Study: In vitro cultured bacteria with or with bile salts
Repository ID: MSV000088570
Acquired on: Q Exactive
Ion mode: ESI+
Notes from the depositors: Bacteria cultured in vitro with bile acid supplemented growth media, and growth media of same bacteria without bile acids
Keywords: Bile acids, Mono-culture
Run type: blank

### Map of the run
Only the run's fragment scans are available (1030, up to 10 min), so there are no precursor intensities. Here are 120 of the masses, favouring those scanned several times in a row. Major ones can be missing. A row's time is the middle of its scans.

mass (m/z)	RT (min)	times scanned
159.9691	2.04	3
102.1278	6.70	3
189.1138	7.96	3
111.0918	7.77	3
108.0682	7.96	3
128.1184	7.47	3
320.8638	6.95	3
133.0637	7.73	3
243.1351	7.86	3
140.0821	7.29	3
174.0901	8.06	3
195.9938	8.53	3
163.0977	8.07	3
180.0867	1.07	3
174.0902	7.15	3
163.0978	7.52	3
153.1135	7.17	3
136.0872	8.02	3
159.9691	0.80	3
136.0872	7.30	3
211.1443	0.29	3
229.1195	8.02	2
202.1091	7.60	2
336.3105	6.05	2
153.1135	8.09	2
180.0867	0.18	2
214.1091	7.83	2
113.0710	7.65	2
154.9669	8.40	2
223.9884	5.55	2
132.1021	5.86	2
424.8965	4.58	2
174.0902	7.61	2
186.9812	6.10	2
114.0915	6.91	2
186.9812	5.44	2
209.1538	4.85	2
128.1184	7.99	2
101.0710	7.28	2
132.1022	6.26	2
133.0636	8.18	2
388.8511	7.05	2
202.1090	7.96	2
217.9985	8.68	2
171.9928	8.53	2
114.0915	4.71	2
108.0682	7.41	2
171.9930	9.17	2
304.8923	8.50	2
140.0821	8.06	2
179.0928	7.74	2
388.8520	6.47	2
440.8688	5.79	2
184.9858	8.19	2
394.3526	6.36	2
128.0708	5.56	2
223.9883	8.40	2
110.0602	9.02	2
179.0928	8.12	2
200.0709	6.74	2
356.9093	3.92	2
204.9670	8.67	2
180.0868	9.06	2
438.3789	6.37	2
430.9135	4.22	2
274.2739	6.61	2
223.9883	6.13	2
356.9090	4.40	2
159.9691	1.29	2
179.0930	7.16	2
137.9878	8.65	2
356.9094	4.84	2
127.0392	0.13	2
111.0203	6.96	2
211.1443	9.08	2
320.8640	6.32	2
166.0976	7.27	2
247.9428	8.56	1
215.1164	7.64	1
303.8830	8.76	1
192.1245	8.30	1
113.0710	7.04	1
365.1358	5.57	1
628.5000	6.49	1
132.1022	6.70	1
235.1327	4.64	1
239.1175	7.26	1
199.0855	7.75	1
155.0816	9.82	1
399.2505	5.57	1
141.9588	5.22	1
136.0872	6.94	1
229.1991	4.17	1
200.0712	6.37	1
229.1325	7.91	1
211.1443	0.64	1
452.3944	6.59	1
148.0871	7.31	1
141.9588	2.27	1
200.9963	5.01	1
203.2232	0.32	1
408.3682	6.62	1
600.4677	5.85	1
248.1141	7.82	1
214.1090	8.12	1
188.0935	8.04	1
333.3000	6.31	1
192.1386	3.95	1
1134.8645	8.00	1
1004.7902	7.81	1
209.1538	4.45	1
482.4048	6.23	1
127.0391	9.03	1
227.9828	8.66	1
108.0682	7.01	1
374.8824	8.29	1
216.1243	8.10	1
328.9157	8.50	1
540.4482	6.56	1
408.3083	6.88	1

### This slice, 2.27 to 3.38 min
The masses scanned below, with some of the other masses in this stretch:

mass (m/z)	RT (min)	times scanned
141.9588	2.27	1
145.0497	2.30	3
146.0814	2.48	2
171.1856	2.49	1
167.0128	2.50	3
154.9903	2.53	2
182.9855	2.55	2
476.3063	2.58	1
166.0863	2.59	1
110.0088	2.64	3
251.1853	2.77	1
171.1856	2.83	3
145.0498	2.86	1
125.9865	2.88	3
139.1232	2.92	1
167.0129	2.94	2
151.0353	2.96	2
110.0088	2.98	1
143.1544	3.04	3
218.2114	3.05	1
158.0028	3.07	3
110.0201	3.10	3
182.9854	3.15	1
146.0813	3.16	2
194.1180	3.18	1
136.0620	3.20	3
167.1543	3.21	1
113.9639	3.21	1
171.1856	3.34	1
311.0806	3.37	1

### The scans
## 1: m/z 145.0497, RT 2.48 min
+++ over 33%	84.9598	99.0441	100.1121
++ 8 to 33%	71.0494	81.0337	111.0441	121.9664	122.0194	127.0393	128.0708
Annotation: Mass differences fit H2O to 127.0393, CH2O2 to 99.0441, CH2O2 + H2O to 81.0337, C2H2O3 to 71.0494. Fragments: 99.0441 C5H7O2+, 81.0337 C5H5O+. Ion formula C6H9O4+; adduct and structure open. Some main peaks are unassigned, so the spectrum may be mixed.

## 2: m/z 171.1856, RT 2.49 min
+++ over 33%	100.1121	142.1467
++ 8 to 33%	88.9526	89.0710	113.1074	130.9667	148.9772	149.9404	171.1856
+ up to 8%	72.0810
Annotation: Assigned product ions: 113.1074 C6H13N2+, 100.1121 C6H14N+. Ion C10H23N2+, likely [M+H]+ of C10H22N2; structure open.
Candidates for C10H22N2 [M+H]+, with the chance of each: N,N,N',N'-tetraethylethene-1,2-diamine, CCN(C=CN(CC)CC)CC, p=0.17 | other, p=0.83

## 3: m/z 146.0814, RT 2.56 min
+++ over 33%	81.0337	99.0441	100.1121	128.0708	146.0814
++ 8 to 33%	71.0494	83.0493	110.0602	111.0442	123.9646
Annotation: Mass differences fit H2O to 128.0708, H2O + NH3 to 111.0442, 2 H2O to 110.0602, C2H5NO2 to 71.0494. Ion C6H12NO3+, likely [M+H]+ of C6H11NO3; structure open. A better scan would help confirm this.

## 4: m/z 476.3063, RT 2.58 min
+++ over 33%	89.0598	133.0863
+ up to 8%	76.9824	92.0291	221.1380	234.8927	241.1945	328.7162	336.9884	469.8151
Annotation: Assigned product ions: 241.1945 C18H25+, 221.1380 C10H21O5+, 133.0863 C6H13O3+, 89.0598 C4H9O2+. Likely decaethylene glycol, OCCOCCOCCOCCOCCOCCOCCOCCOCCOCCO (C20H42O11, [M+NH4]+). Likely class: Organooxygen compounds.
Candidates for C20H42O11 [M+NH4]+, with the chance of each: decaethylene glycol, OCCOCCOCCOCCOCCOCCOCCOCCOCCOCCO, p=0.81 | COC(COCCOCCOCCOCCOCCOCCOCCOCCO)OC, p=0.03 | other, p=0.16

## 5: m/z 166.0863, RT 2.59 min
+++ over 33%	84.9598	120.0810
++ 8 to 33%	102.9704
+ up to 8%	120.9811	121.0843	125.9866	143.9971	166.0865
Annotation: Mass differences fit CH2O2 to 120.0810. Ion formula C9H12NO2+; adduct and structure open. Some main peaks are unassigned, so the spectrum may be mixed.

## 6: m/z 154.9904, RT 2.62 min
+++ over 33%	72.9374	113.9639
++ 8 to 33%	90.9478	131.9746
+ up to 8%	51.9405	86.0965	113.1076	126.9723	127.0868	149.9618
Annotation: Likely inorganic or metal-containing ion.

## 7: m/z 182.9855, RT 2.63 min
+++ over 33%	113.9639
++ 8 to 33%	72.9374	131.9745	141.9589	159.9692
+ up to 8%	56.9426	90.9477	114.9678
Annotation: Likely inorganic or metal-containing ion.

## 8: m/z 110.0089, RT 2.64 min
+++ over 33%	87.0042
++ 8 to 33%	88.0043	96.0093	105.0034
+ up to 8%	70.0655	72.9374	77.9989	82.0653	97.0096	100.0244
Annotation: Probably not a sample metabolite as such: magnesium adduct ion, MgC3H4NO2+.

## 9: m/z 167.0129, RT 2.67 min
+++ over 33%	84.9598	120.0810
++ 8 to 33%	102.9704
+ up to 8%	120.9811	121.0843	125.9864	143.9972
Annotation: Probably not a sample metabolite as such: calcium adduct ion, CaC5H7N2O2+.

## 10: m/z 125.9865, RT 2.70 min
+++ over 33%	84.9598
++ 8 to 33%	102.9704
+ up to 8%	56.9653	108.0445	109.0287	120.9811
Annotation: Probably not a sample metabolite as such: calcium adduct ion, CaC3H4NO2+.

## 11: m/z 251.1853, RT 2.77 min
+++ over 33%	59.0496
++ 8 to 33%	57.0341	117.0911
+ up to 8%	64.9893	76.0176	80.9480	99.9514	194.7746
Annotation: Assigned product ions: 117.0911 C6H13O2+, 59.0496 C3H7O+, 57.0341 C3H5O+. [M+H]+ of C12H26O5; best candidate, uncertain: Tetrapropylene glycol, CC(O)COC(C)COC(C)COC(C)CO. Likely class: Organooxygen compounds.
Candidates for C12H26O5 [M+H]+, with the chance of each: Tetrapropylene glycol, CC(O)COC(C)COC(C)COC(C)CO, p=0.52 | CC(O)COCC(C)OC(C)COCC(C)O, p=0.07 | 1-[2-[2-(2-hydroxypropoxy)propoxy]propoxy]propan-2-ol, CC(O)COCC(C)OCC(C)OCC(C)O, p=0.06 | 3-[3-[3-(3-hydroxypropoxy)propoxy]propoxy]propan-1-ol, OCCCOCCCOCCCOCCCO, p=0.04 | other, p=0.31

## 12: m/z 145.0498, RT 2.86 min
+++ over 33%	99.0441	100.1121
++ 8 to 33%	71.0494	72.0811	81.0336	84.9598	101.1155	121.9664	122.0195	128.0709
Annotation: Mass differences fit CH2O2 to 99.0441, CH2O2 + H2O to 81.0336, C2H2O3 to 71.0494. Fragments: 99.0441 C5H7O2+, 81.0336 C5H5O+. Ion formula C6H9O4+; adduct and structure open. Some main peaks are unassigned, so the spectrum may be mixed.

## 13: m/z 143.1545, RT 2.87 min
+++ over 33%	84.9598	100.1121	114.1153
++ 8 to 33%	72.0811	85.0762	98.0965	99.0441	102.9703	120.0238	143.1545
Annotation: Peaks explained: 100.1121 C6H14N+, 98.0965 C6H12N+, 85.0762 C4H9N2+, 72.0811 C4H10N+. Ion C8H19N2+, likely [M+H]+ of C8H18N2; structure open.

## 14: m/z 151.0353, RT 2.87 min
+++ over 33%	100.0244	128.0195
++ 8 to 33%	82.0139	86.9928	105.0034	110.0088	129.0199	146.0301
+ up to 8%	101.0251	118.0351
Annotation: Probably not a sample metabolite as such: magnesium adduct ion, MgC5H7N2O2+.

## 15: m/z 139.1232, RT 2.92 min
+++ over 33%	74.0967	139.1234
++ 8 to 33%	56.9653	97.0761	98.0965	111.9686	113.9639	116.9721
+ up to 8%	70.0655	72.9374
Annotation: Mass differences fit C3H6 to 97.0761. Ion formula probably C8H15N2+. This spectrum alone may not be enough to confirm it.

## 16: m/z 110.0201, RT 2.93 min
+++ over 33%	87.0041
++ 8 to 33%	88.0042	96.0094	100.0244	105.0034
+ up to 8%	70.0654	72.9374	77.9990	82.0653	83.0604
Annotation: Likely inorganic or metal-containing ion.

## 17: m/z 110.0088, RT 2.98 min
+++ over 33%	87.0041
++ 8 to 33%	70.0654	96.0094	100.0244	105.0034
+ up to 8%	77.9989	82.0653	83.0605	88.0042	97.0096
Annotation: Probably not a sample metabolite as such: magnesium adduct ion, MgC3H4NO2+.

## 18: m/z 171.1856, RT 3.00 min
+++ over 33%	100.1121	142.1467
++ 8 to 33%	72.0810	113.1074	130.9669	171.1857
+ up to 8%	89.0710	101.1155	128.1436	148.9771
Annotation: Peaks explained: 100.1121 C6H14N+, 72.0810 C4H10N+. Ion C10H23N2+, likely [M+H]+ of C10H22N2; structure open.
Candidates for C10H22N2 [M+H]+, with the chance of each: N,N,N',N'-tetraethylethene-1,2-diamine, CCN(C=CN(CC)CC)CC, p=0.17 | other, p=0.83

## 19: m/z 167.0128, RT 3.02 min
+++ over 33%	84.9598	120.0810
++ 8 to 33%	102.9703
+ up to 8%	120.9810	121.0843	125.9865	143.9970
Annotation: Probably not a sample metabolite as such: calcium adduct ion, CaC5H7N2O2+.

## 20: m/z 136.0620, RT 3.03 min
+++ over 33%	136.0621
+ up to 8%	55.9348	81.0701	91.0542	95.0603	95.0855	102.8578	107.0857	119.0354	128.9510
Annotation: Mass differences fit NH3 to 119.0354. Ion formula probably C5H6N5+.

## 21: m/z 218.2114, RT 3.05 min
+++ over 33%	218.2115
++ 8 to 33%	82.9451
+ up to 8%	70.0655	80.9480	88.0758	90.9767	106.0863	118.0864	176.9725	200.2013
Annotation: Mass differences fit H2O to 200.2013. Ion formula C12H28NO2+; adduct and structure open.

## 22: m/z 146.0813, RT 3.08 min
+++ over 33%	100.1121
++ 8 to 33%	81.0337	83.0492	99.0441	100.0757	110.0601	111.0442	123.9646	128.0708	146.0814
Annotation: Mass differences fit H2O to 128.0708, H2O + NH3 to 111.0442, 2 H2O to 110.0601, CH2O2 to 100.0757. Ion C6H12NO3+, likely [M+H]+ of C6H11NO3; structure open. A better scan would help confirm this.

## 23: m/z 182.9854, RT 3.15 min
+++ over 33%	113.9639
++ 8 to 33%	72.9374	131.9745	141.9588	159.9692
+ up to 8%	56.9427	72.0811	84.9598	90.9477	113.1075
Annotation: Likely inorganic or metal-containing ion.

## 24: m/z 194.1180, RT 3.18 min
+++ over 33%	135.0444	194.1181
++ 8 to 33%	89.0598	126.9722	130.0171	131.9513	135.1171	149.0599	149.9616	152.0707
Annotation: Mass differences fit C3H6 to 152.0707, C2H7N to 149.0599, C3H9N to 135.0444. Fragments: 152.0707 C8H10NO2+, 149.0599 C9H9O2+, 135.1171 C10H15+, 135.0444 C8H7O2+. Ion C11H16NO2+, likely [M+H]+ of C11H15NO2; structure open.

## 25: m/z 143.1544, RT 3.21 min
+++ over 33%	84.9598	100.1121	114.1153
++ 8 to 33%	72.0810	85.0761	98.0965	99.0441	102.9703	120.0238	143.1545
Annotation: Peaks explained: 100.1121 C6H14N+, 85.0761 C4H9N2+, 72.0810 C4H10N+. Ion C8H19N2+, likely [M+H]+ of C8H18N2; structure open.

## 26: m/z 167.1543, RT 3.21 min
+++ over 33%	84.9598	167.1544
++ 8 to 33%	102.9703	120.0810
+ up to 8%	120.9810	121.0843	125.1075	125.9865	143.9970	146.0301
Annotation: Ion formula probably C10H19N2+. This spectrum alone may not be enough to confirm it. Some main peaks are unassigned, so the spectrum may be mixed.

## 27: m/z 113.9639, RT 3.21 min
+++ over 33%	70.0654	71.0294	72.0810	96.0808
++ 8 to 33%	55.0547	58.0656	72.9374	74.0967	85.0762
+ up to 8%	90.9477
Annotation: No confident formula. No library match.

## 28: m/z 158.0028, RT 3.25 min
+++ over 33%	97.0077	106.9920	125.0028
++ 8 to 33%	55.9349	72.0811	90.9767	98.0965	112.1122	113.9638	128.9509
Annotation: No confident formula. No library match.

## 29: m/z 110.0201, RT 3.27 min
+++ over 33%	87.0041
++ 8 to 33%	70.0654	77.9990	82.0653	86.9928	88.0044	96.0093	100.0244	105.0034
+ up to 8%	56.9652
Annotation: Likely inorganic or metal-containing ion.

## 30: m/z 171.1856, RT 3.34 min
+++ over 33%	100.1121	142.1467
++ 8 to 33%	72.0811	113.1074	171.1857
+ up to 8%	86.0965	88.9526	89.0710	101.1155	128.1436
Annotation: Assigned ions: 113.1074 C6H13N2+, 100.1121 C6H14N+, 72.0811 C4H10N+. Ion C10H23N2+, likely [M+H]+ of C10H22N2; structure open.
Candidates for C10H22N2 [M+H]+, with the chance of each: N,N,N',N'-tetraethylethene-1,2-diamine, CCN(C=CN(CC)CC)CC, p=0.17 | other, p=0.83

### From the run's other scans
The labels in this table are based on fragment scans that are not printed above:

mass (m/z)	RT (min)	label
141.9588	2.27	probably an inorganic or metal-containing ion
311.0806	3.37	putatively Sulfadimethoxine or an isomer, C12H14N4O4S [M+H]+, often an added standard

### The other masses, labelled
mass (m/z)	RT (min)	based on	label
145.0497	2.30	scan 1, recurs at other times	probably C6H9O4+ (the spectrum may be mixed) (perhaps background, or a peak's tail)
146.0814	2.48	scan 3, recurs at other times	probably C6H11NO3 [M+H]+ (perhaps background, or a peak's tail)
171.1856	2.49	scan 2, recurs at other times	probably C10H22N2 [M+H]+ (perhaps background, or a peak's tail)
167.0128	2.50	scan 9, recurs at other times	probably a calcium adduct ion (perhaps background, or a peak's tail)
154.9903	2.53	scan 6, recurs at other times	probably an inorganic or metal-containing ion (perhaps background, or a peak's tail)
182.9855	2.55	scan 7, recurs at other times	probably an inorganic or metal-containing ion (perhaps background, or a peak's tail)
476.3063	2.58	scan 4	likely decaethylene glycol, C20H42O11 [M+NH4]+, usually a lab contaminant
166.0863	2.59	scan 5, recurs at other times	probably C9H12NO2+ (the spectrum may be mixed) (perhaps background, or a peak's tail)
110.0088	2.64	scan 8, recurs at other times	probably a magnesium adduct ion (perhaps background, or a peak's tail)
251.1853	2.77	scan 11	tentatively Tetrapropylene glycol, C12H26O5 [M+H]+, usually a lab contaminant
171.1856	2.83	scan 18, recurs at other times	probably C10H22N2 [M+H]+ (perhaps background, or a peak's tail)
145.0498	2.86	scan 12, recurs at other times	probably C6H9O4+ (the spectrum may be mixed) (perhaps background, or a peak's tail)
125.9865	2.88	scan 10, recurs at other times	probably a calcium adduct ion (perhaps background, or a peak's tail)
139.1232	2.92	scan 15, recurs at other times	tentatively C8H15N2+ (perhaps background, or a peak's tail)
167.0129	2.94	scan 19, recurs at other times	probably a calcium adduct ion (perhaps background, or a peak's tail)
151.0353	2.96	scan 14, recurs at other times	probably a magnesium adduct ion (perhaps background, or a peak's tail)
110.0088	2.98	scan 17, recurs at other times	probably a magnesium adduct ion (perhaps background, or a peak's tail)
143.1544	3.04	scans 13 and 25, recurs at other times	probably C8H18N2 [M+H]+ (perhaps background, or a peak's tail)
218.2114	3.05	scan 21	probably C12H28NO2+
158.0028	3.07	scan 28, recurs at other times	unlabelled (perhaps background, or a peak's tail)
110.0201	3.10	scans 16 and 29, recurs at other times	probably an inorganic or metal-containing ion (perhaps background, or a peak's tail)
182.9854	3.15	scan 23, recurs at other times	probably an inorganic or metal-containing ion (perhaps background, or a peak's tail)
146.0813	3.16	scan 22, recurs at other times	probably C6H11NO3 [M+H]+ (perhaps background, or a peak's tail)
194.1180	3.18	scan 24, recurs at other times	probably C11H15NO2 [M+H]+ (perhaps background, or a peak's tail)
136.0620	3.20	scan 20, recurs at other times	tentatively C5H6N5+ (perhaps background, or a peak's tail)
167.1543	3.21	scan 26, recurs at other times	tentatively C10H19N2+ (the spectrum may be mixed) (perhaps background, or a peak's tail)
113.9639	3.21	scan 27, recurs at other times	unlabelled (perhaps background, or a peak's tail)
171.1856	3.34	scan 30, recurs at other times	probably C10H22N2 [M+H]+ (perhaps background, or a peak's tail)